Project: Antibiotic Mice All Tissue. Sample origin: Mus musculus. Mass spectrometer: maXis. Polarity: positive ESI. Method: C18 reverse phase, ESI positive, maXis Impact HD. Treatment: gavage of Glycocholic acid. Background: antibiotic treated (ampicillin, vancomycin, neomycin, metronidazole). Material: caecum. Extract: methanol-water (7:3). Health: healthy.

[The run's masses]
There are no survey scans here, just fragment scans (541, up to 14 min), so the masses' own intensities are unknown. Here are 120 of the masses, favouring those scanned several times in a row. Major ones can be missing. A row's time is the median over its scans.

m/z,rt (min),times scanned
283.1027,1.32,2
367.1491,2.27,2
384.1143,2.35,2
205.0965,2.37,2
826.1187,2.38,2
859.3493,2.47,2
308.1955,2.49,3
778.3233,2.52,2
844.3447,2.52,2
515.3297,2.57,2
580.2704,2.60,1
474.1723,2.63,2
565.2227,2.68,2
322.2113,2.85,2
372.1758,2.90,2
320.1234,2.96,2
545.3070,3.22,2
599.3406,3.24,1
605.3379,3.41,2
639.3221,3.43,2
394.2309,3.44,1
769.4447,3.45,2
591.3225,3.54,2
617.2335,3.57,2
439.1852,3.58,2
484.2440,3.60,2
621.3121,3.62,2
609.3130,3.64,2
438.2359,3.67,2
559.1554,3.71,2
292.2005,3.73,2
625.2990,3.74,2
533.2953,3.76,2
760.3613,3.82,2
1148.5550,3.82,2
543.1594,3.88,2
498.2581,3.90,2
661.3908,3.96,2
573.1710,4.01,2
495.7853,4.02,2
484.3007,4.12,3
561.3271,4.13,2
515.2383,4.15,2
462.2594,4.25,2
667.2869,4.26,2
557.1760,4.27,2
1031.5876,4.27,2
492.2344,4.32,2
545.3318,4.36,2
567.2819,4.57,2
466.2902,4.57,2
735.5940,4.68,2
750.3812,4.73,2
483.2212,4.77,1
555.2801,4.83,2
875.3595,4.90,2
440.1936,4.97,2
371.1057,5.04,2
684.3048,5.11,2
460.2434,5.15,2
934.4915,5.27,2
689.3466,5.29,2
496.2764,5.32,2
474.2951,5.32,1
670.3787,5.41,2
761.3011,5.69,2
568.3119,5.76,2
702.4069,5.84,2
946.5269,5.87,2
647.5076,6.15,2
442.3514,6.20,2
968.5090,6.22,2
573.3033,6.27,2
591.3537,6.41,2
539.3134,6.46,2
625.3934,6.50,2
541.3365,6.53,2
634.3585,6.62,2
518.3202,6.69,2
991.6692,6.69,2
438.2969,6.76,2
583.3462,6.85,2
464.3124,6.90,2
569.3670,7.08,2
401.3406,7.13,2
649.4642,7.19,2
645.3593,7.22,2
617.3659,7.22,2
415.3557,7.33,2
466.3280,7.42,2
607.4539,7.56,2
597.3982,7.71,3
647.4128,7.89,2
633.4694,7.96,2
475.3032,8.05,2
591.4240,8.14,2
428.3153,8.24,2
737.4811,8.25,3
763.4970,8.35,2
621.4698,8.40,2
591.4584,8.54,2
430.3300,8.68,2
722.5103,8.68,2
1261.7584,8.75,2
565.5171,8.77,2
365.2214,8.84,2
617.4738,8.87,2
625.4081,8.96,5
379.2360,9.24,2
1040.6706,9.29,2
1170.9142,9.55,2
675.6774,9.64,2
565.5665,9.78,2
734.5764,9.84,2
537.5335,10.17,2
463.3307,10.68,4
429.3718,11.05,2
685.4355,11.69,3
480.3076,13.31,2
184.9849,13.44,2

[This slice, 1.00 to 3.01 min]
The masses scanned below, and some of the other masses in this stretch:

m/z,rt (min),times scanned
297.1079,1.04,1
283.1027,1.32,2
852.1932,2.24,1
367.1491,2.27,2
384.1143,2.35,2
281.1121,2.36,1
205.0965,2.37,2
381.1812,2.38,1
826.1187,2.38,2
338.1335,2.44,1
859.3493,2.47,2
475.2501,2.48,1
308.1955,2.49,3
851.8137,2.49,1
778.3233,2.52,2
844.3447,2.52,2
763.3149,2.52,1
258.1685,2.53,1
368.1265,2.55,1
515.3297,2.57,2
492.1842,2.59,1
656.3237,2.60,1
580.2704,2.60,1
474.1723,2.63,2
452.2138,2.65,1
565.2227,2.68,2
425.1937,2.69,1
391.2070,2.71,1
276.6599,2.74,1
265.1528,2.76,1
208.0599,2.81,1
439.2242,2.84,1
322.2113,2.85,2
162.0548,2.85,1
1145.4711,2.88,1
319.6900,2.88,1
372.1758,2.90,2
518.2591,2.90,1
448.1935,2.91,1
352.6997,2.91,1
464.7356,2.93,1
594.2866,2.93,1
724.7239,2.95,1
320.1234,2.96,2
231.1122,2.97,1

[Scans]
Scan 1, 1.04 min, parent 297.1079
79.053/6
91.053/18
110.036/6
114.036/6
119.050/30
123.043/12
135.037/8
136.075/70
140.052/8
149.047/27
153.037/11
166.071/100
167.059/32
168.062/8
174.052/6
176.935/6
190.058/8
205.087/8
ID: Low-mass fragments fit 136.075 C8H10NO+, 91.053 C7H7+. Possible markers: 136.075 (tyrosine immonium), 91.053 (benzyl or tropylium). No confident formula. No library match.

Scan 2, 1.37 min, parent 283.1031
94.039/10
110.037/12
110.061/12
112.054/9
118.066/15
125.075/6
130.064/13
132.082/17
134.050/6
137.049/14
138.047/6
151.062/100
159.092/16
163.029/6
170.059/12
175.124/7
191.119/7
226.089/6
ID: C11H15N4O5+; most likely C11H14N4O5 as [M+H]+. No structure assigned.
Structure candidates for C11H14N4O5 [M+H]+, most likely first:
- 1-Methylinosine, Cn1cnc2c(ncn2C2OC(CO)C(O)C2O)c1=O, p=0.21
- something else, p=0.79
Fragment ions:
- 94.039 = C4H4N3+
- 110.037 = C6H6O2+•
- 110.061 = C6H8NO+
- 118.066 = C8H8N+
- 130.064 = C9H8N+
- 151.062 = C6H7N4O+
- 159.092 = C10H11N2+
- 170.059 = C9H6N4+•

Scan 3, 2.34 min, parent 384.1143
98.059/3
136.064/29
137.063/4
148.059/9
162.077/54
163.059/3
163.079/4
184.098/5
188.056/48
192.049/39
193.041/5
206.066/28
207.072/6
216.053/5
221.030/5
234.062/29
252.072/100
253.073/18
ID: C14H17N5O8, [M+H]+: S-N6-succinyladenosine or an isomer (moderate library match). O=C(O)CC(Nc1ncnc2c1ncn2C1OC(CO)C(O)C1O)C(=O)O. (Purine nucleosides).
Fragment ions:
- 148.059 = C5H10NO4+
- 162.077 = C7H8N5+
- 188.056 = C8H6N5O+
- 192.049 = C6H10NO6+
- 234.062 = C9H8N5O3+
- 252.072 = C9H10N5O4+

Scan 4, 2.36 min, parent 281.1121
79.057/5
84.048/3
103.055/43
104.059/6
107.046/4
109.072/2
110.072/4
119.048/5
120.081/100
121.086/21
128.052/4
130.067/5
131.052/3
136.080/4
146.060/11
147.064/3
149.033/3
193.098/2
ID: C13H17N2O5+; most likely C13H16N2O5 as [M+H]+. No structure assigned. This scan alone may not settle the call.
Structure candidates for C13H16N2O5 [M+H]+, most likely first:
- H-phe-asp-oh, NC(Cc1ccccc1)C(=O)NC(CC(=O)O)C(=O)O, p=0.33
- Asp-Phe, NC(CC(=O)O)C(=O)NC(Cc1ccccc1)C(=O)O, p=0.11
- something else, p=0.56
Fragment ions:
- 119.048 = C8H7O+
- 120.081 = C8H10N+
- 146.060 = C9H8NO+

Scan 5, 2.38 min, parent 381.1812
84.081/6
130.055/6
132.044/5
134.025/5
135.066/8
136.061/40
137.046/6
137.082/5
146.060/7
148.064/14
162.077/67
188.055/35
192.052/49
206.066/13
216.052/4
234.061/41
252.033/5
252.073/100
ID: Low-mass fragments fit 162.077 C7H8N5+, 137.046 C5H5N4O+. No confident formula. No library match.

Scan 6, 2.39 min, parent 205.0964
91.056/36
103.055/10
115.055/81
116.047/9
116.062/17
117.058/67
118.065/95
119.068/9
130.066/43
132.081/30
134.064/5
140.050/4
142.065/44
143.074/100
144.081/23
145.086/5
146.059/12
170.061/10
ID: Best ion formula, uncertain: C11H13N2O2+. This scan alone may not settle the call.
Fragment ions:
- 103.055 = C8H7+
- 115.055 = C9H7+ (C2H6N2O2 lost)
- 116.062 = C9H8+•
- 117.058 = C8H7N+•
- 118.065 = C8H8N+ (C3H5NO2 lost)
- 130.066 = C9H8N+ (C2H5NO2 lost)
- 132.081 = C9H10N+ (C2H3NO2 lost)
- 142.065 = C10H8N+ (CH5NO2 lost)
- 144.081 = C10H10N+ (CH3NO2 lost)
- 146.059 = C9H8NO+ (C2H5NO lost)

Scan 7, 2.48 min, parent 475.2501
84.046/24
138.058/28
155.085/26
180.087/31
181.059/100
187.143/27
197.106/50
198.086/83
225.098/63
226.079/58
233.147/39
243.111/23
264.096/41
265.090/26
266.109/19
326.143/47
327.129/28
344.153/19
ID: Low-mass fragments fit 155.085 C12H11+. No confident formula. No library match.

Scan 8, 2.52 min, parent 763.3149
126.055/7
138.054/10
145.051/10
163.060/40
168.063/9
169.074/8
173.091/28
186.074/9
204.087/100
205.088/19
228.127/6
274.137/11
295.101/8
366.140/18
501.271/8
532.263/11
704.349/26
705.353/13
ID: Low-mass fragments fit 173.091 C7H13N2O3+, 126.055 C6H8NO2+. No confident formula. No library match.

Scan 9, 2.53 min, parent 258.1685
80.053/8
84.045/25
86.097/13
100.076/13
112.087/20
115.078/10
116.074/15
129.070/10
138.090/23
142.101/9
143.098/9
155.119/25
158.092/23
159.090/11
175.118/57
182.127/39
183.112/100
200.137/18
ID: Low-mass fragments fit 84.045 C4H6NO+. Possible markers: 84.045 (glutamate or glutamine fragment). No confident formula. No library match.

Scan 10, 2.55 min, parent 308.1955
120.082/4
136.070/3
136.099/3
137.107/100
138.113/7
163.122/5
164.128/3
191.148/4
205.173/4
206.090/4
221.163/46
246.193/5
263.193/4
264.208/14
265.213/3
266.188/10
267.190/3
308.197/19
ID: C16H26N3O3+; most likely C16H25N3O3 as [M+H]+. No structure assigned. This scan alone may not settle the call.
Fragment ions:
- 137.107 = C8H13N2+
- 163.122 = C10H15N2+
- 308.197 = precursor

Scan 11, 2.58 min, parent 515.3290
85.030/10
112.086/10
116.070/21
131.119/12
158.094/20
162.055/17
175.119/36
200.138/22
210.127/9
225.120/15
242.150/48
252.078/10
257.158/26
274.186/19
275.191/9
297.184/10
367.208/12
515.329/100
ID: Low-mass fragments fit 116.070 C5H10NO2+, 112.086 C5H10N3+. No confident formula. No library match.

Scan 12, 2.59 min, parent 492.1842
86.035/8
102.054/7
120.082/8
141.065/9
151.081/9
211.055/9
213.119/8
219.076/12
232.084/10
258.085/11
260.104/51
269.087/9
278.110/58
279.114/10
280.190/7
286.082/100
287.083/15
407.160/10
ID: Low-mass fragments fit 141.065 C6H9N2O2+, 102.054 C4H8NO2+. No confident formula. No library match.

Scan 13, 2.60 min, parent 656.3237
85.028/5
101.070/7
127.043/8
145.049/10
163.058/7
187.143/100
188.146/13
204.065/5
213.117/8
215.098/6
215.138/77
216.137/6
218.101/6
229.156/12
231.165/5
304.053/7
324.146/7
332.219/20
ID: Precursor loses C12H20O10 to 332.219. Low-mass fragments fit 85.028 C4H5O2+. No confident formula. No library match.

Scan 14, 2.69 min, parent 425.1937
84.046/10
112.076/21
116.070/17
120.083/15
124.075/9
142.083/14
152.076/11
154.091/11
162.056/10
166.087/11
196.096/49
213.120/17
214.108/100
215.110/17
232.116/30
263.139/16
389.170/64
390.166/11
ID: Low-mass fragments fit 124.075 C7H10NO+, 116.070 C5H10NO2+, 112.076 C6H10NO+. No confident formula. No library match.

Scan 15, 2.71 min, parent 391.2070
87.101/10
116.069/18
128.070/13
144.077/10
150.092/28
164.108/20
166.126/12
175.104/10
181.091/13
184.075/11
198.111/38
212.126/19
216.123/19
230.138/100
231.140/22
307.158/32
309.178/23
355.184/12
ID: Low-mass fragments fit 150.092 C9H12NO+, 128.070 C6H10NO2+. No confident formula. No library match.

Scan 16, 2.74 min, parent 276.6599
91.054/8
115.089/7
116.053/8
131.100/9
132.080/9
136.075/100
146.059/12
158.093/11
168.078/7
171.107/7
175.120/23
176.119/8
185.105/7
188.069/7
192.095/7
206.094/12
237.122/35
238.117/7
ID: No confident formula. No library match.

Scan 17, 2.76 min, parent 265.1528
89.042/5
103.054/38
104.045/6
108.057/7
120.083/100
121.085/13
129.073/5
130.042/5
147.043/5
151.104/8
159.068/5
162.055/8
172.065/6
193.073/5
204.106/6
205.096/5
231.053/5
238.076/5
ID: Ion formula C14H21N2O3+; adduct and structure open. This scan alone may not settle the call. Some main peaks are unassigned, so the spectrum may be mixed.

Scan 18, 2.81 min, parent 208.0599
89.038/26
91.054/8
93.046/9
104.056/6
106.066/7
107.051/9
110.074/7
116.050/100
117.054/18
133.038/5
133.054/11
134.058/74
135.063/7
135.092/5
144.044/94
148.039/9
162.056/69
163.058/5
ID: Best ion formula, uncertain: C10H10NO4+. The call may need more than this one scan.
Structure candidates for C10H9NO4 [M+H]+, most likely first:
- 2-(7-hydroxy-2-oxo-1,3-dihydroindol-3-yl)acetic acid, O=C(O)CC1C(=O)Nc2c(O)cccc21, p=0.10
- 2-(6-hydroxy-2-oxo-1,3-dihydroindol-3-yl)acetic acid, O=C(O)CC1C(=O)Nc2cc(O)ccc21, p=0.03
- something else, p=0.87
Fragment ions:
- 89.038 = C7H5+
- 91.054 = C7H7+
- 106.066 = C7H8N+
- 116.050 = C8H6N+ (C2H4O4 lost)
- 144.044 = C9H6NO+ (CH2O2 + H2O lost)
- 148.039 = C8H6NO2+ (C2H4O2 lost)

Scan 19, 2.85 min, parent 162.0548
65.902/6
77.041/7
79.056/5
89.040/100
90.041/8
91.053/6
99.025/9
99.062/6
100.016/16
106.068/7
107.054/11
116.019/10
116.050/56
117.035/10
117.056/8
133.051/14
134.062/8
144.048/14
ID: Ion formula C9H8NO2+; adduct and structure open. Possibly formed in the source.

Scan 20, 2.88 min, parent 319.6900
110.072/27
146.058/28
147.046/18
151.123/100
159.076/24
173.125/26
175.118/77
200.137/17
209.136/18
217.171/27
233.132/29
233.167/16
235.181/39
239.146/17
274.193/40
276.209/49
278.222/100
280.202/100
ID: No confident formula. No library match.

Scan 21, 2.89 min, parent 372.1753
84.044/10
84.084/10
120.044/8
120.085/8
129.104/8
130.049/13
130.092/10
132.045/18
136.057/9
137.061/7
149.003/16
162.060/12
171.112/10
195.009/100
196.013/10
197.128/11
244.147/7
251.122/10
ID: Low-mass fragments fit 171.112 C8H15N2O2+, 130.049 C5H8NO3+, 84.044 C4H6NO+. No confident formula. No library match.

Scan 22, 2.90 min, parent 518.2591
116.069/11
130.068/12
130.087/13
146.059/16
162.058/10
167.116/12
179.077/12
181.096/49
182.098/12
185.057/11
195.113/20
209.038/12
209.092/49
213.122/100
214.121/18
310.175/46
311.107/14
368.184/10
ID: No confident formula. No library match.

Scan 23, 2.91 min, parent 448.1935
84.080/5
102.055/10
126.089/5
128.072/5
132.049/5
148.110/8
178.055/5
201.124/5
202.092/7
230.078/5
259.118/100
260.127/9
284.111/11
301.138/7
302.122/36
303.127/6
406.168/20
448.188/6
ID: Tentatively NC1=NC2NCC(CNc3ccc(C(=O)NC(CCC(=O)O)C(=O)O)cc3)NC2C(=O)N1 (C19H25N7O6, [M+H]+). Class: Carboxylic acids and derivatives.
Structure candidates for C19H25N7O6 [M+H]+, most likely first:
- NC1=NC2NCC(CNc3ccc(C(=O)NC(CCC(=O)O)C(=O)O)cc3)NC2C(=O)N1, p=0.54
- something else, p=0.46
Fragment ions:
- 84.080 = C5H10N+
- 102.055 = C4H8NO2+
- 202.092 = C6H12N5O3+
- 230.078 = C9H8N7O+
- 260.127 = C15H18NO3+
- 301.138 = C13H21N2O6+
- 302.122 = C11H18N4O6+•
- 448.188 = precursor

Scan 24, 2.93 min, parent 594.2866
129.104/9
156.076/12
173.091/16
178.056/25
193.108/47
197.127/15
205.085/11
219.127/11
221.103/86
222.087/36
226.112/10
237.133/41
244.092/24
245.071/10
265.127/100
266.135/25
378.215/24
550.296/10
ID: Low-mass fragments fit 173.091 C7H13N2O3+, 156.076 C6H10N3O2+. No confident formula. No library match.

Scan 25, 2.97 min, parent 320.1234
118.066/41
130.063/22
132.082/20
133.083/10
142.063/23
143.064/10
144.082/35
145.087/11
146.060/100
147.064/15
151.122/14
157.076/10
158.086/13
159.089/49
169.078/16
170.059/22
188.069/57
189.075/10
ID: C15H18N3O5+; most likely C15H17N3O5 as [M+H]+. No structure assigned. This scan alone may not settle the call.
Structure candidates for C15H17N3O5 [M+H]+, most likely first:
- O=C(CCC(=O)NC(Cc1c[nH]c2ccccc12)C(=O)O)NO, p=0.17
- NC(CC(=O)NC(Cc1c[nH]c2ccccc12)C(=O)O)C(=O)O, p=0.07
- Tryptophyl-Aspartate, NC(Cc1c[nH]c2ccccc12)C(=O)NC(CC(=O)O)C(=O)O, p=0.06
- aspartyltryptophan, NC(CC(=O)O)C(=O)NC(Cc1c[nH]c2ccccc12)C(=O)O, p=0.05
- COC(=O)NCC(=O)NC(Cc1c[nH]c2ccccc12)C(=O)O, p=0.03
- something else, p=0.62
Fragment ions:
- 146.060 = C9H8NO+
- 151.122 = C9H15N2+
- 157.076 = C10H9N2+
- 170.059 = C11H8NO+
- 188.069 = C11H10NO2+

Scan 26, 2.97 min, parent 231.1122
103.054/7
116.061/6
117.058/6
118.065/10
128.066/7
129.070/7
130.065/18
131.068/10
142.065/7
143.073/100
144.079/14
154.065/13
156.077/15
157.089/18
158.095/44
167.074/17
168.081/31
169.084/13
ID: Tetrahydroharman-3-carboxylic acid, C13H14N2O2, [M+H]+, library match (level 2). SMILES CC1NC(C(=O)O)Cc2c1[nH]c1ccccc21 A positional isomer or stereoisomer could give the same spectrum. Class: Alkaloids and derivatives > Harmala alkaloids.
Fragment ions:
- 118.065 = C8H8N+
- 129.070 = C10H9+
- 130.065 = C9H8N+ indolylmethyl (quinolinium)
- 142.065 = C10H8N+ (C3H7NO2 lost)
- 143.073 = C10H9N+•
- 154.065 = C11H8N+ (C2H7NO2 lost)
- 157.089 = C11H11N+•
- 158.095 = C11H12N+ (C2H3NO2 lost)

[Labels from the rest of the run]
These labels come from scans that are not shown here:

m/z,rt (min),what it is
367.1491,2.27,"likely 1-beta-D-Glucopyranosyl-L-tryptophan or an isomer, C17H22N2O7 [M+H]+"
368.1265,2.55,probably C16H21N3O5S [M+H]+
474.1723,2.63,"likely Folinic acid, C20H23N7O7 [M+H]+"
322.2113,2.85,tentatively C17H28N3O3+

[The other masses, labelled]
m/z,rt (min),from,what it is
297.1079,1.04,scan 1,unlabelled
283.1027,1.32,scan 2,probably C11H14N4O5 [M+H]+
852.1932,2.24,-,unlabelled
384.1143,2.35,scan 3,"tentatively S-N6-succinyladenosine or an isomer, C14H17N5O8 [M+H]+"
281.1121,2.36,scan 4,probably C13H16N2O5 [M+H]+
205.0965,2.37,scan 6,tentatively C11H13N2O2+
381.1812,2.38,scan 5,unlabelled
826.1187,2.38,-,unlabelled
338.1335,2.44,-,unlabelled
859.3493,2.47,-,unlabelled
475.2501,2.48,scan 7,unlabelled
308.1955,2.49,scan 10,probably C16H25N3O3 [M+H]+
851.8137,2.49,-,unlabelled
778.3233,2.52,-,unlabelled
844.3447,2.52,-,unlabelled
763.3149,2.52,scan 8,unlabelled
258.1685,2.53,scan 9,unlabelled
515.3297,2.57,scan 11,unlabelled
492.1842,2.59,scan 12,unlabelled
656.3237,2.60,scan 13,unlabelled
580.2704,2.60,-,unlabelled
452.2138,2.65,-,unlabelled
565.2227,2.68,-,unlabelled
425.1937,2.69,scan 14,unlabelled
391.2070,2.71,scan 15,unlabelled
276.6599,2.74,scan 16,unlabelled
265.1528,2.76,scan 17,probably C14H21N2O3+ (the spectrum may be mixed)
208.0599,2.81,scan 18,tentatively C10H10NO4+
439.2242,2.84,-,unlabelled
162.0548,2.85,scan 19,probably C9H8NO2+
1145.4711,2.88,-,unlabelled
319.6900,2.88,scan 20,unlabelled
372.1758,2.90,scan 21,unlabelled
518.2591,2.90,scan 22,unlabelled
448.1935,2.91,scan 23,"tentatively NC1=NC2NCC(CNc3ccc(C(=O)NC(CCC(=O)O)C(=O)O)cc3)NC2C(=O)N1, C19H25N7O6 [M+H]+"
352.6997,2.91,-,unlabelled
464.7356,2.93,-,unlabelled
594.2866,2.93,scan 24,unlabelled
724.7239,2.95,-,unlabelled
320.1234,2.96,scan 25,probably C15H17N3O5 [M+H]+
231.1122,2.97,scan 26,"putatively Tetrahydroharman-3-carboxylic acid, C13H14N2O2 [M+H]+"